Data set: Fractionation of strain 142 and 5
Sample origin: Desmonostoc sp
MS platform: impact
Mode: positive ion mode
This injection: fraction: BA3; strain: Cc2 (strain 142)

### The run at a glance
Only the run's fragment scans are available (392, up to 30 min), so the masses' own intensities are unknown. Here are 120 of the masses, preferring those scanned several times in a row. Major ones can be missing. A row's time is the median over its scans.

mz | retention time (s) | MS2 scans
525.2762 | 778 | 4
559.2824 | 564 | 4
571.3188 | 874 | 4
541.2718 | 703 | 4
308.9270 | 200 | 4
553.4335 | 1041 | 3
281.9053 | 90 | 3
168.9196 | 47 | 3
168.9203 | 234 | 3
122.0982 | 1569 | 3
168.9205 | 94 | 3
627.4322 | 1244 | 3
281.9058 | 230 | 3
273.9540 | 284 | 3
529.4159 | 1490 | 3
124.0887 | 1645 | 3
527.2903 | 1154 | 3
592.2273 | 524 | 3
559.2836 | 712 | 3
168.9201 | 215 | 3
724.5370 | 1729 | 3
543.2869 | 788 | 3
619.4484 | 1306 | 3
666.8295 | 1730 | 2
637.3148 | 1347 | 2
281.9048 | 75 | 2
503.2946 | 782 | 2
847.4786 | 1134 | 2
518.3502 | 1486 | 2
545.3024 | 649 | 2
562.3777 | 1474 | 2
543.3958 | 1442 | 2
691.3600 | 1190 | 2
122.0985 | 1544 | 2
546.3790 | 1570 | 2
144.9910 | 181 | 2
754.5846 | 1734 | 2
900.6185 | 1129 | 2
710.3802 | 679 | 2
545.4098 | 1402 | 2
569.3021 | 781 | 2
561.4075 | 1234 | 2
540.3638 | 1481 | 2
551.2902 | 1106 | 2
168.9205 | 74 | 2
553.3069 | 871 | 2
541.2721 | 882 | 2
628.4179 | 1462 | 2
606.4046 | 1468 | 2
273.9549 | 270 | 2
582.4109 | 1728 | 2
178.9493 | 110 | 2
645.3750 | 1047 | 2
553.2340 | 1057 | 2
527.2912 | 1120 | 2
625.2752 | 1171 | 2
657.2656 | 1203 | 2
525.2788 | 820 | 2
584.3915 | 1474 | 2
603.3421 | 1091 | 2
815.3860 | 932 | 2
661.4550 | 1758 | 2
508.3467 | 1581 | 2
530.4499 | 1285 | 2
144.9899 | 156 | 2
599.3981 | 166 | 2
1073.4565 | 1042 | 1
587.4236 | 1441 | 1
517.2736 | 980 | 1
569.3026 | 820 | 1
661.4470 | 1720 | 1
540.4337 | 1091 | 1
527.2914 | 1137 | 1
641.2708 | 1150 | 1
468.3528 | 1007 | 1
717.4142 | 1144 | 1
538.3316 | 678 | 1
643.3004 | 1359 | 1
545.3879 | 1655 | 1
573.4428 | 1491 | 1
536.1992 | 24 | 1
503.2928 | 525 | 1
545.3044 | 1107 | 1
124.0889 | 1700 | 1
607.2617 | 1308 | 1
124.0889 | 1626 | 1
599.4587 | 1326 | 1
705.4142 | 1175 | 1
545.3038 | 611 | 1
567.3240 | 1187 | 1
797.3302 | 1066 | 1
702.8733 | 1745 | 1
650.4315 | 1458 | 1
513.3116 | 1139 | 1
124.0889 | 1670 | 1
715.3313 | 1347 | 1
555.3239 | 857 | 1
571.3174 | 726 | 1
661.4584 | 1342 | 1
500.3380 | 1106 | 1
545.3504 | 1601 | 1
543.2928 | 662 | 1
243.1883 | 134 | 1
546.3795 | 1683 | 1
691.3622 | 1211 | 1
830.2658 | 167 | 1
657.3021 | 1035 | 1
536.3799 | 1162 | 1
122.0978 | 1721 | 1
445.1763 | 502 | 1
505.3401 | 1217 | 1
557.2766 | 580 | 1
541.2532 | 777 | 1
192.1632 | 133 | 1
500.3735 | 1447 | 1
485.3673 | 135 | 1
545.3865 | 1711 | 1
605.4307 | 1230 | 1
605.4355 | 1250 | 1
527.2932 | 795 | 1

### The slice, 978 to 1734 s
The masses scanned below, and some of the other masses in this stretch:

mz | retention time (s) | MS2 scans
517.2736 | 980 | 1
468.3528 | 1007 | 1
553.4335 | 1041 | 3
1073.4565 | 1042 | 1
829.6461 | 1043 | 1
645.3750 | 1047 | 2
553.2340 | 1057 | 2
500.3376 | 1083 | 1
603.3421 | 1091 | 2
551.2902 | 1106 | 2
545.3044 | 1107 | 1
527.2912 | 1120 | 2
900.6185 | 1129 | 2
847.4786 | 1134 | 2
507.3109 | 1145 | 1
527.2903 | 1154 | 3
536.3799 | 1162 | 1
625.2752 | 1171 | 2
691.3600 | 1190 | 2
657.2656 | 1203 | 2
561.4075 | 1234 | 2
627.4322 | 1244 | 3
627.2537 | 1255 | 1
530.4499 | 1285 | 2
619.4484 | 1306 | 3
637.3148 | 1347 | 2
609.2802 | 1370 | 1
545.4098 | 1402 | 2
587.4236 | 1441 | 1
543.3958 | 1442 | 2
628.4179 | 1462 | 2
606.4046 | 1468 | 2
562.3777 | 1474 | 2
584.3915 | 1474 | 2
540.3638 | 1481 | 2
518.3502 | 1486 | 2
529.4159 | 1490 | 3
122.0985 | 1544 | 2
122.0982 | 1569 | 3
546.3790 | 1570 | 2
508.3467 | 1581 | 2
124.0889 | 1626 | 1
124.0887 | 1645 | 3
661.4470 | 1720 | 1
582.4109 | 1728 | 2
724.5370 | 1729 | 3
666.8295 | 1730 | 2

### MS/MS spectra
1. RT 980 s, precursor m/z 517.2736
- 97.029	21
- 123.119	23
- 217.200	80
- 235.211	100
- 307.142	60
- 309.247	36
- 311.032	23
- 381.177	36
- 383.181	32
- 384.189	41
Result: By mass alone: 123.119 C9H15+.

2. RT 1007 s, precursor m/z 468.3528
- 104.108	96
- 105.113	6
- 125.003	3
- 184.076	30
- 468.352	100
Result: Candidate ion formulas, none certain: C23H51NO6P+ 0.24. By mass alone: 104.108 C5H14NO+. Possible markers: 104.108 (choline).

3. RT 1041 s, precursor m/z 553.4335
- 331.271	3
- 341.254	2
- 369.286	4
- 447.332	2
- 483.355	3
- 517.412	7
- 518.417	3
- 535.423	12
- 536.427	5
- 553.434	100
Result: Candidate ion formulas, none certain: C33H61O4S+ 0.16. Neutral losses: H2O to 535.423, 2 H2O to 517.412.

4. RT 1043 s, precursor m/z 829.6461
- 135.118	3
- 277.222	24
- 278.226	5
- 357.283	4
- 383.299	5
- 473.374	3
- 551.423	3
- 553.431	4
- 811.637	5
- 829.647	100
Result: Neutral losses: H2O to 811.637. By mass alone: 135.118 C10H15+.

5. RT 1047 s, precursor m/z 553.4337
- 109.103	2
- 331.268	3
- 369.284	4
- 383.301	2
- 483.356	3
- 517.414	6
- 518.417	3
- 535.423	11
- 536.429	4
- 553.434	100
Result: Candidate ion formulas, none certain: C33H61O4S+ 0.21. Neutral losses: H2O to 535.423, 2 H2O to 517.414. By mass alone: 109.103 C8H13+.

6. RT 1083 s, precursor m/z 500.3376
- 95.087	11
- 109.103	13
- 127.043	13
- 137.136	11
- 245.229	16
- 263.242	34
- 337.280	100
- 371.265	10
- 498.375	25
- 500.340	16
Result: By mass alone: 109.103 C8H13+, 95.087 C7H11+.

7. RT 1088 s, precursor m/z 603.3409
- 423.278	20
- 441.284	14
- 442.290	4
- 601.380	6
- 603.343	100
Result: Ion C28H52NaO12+, likely [M+Na]+ of C28H52O12; structure open. A better scan would help confirm this.
Assigned peaks:
m/z 423.278 C22H40NaO6+
m/z 441.284 C22H42NaO7+
m/z 603.343 C28H52NaO12+ (precursor)

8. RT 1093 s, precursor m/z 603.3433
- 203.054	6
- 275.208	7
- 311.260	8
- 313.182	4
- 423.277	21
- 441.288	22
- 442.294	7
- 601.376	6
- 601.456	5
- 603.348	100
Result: Neutral losses: C6H10O5 to 441.288, C6H12O6 to 423.277.

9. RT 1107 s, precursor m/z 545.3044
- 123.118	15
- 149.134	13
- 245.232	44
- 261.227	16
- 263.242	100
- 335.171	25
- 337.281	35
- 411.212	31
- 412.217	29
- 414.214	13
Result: By mass alone: 149.134 C11H17+, 123.118 C9H15+.

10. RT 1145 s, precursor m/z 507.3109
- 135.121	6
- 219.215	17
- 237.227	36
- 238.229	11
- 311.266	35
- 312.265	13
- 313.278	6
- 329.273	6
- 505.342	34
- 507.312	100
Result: Ion formula probably C25H48O8P+.

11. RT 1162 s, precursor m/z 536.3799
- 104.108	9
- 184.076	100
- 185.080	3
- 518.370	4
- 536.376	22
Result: Probably LPC 19:1, C27H54NO7P, as [M+H]+.
Assigned peaks:
m/z 104.108 C5H14NO+
m/z 518.370 C27H53NO6P+ (loss of H2O)
m/z 536.376 C27H55NO7P+ (precursor)

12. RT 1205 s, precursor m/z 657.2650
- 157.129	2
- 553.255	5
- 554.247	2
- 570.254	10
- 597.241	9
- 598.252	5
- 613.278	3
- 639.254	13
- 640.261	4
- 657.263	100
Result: Candidate ion formulas, none certain: C40H37N2O7+ 0.61. Top candidate: [M+H]+ of C40H36N2O7. If C40H37N2O7+: fragment formulas: 639.254 C40H35N2O6+, 613.278 C39H37N2O5+, 597.241 C38H33N2O5+, 553.255 C37H33N2O3+. Neutral losses: H2O to 639.254, CO2 to 613.278, C2H4O2 to 597.241.

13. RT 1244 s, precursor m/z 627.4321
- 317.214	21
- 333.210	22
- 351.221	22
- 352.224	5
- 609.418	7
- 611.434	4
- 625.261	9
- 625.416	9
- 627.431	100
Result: Candidate ion formulas, none certain: C38H59O7+ 0.67; C35H63O7S+ 0.09. Top candidate: [M+H]+ of C38H58O7. If C38H59O7+: fragment formulas: 609.418 C38H57O6+, 351.221 C20H31O5+, 333.210 C20H29O4+, 317.214 C20H29O3+. Neutral losses: H2O to 609.418.

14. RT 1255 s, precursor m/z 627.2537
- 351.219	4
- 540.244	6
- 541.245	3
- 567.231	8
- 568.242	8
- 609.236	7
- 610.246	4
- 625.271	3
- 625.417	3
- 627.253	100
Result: Neutral losses: C2H4O2 to 567.231.

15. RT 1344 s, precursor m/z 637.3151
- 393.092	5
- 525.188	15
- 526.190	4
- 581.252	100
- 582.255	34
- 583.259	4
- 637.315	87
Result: Candidate ion formulas, none certain: C29H49O15+ 0.15. Neutral losses: C4H8 to 581.252.

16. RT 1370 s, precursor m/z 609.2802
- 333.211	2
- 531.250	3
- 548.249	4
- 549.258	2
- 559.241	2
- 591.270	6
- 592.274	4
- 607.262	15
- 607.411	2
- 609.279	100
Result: Candidate ion formulas, none certain: C27H45O15+ 0.71. Top candidate: [M+H]+ of C27H44O15. If C27H45O15+: fragments: 591.270 C27H43O14+, 559.241 C26H39O13+, 549.258 C25H41O13+, 531.250 C25H39O12+, 333.211 C20H29O4+. Neutral losses: H2O to 591.270, C2H4O2 to 549.258.

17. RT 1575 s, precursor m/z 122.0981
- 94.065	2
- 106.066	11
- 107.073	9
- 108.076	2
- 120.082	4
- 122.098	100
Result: Tentatively N,N-Dimethylaniline, CN(C)c1ccccc1 or a related isomer (C8H11N, [M+H]+). Likely class: Pyridines and derivatives.
Assigned peaks:
m/z 94.065 C6H8N+ (loss of C2H4)
m/z 106.066 C7H8N+ (loss of CH4)
m/z 122.098 C8H12N+ (precursor)
Ranked candidates for C8H11N [M+H]+:
N,N-Dimethylaniline, CN(C)c1ccccc1 29%
2,4,6-Trimethylpyridine, Cc1cc(C)nc(C)c1 5%
not listed 66%

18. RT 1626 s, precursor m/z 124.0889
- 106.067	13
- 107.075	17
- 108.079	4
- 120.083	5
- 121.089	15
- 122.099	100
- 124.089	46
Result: Ion formula probably C6H10N3+.

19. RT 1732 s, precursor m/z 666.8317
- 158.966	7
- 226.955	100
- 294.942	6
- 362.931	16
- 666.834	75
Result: Likely inorganic or metal-containing ion.

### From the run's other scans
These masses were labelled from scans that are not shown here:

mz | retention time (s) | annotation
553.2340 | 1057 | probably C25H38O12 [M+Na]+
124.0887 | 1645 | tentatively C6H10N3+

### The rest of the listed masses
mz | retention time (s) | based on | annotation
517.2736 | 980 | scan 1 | unknown
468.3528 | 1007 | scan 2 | unknown
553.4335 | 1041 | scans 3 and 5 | unknown
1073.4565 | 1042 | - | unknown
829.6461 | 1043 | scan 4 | unknown
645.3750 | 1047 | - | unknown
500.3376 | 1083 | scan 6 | unknown
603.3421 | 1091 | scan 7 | probably C28H52O12 [M+Na]+
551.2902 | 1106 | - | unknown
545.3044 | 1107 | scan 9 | unknown
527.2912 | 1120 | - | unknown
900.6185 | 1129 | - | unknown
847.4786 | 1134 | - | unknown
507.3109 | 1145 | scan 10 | tentatively C25H48O8P+
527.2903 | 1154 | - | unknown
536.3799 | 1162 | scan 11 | likely LPC 19:1, C27H54NO7P [M+H]+
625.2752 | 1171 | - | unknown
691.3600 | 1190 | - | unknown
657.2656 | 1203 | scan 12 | unknown
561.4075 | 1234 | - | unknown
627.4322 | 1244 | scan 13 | unknown
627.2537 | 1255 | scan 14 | unknown
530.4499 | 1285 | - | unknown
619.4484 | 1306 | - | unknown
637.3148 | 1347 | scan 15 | unknown
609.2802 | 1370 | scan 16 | unknown
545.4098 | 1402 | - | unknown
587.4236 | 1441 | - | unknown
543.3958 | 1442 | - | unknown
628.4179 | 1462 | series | likely an ethoxylated polymer, in a series 44.026 Da apart in neutral mass
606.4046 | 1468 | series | likely an ethoxylated polymer, in a series 44.026 Da apart in neutral mass
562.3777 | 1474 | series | likely an ethoxylated polymer, in a series 44.026 Da apart in neutral mass
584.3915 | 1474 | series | likely an ethoxylated polymer, in a series 44.026 Da apart in neutral mass
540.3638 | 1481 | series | likely an ethoxylated polymer, in a series 44.026 Da apart in neutral mass
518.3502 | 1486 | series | likely an ethoxylated polymer, in a series 44.026 Da apart in neutral mass
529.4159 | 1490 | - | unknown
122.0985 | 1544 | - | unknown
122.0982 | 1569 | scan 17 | tentatively N,N-Dimethylaniline or an isomer, C8H11N [M+H]+, usually a lab contaminant
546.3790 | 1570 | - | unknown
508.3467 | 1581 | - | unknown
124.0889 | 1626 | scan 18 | tentatively C6H10N3+
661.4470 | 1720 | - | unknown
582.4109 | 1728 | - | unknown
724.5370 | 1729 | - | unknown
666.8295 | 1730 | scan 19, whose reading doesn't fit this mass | unknown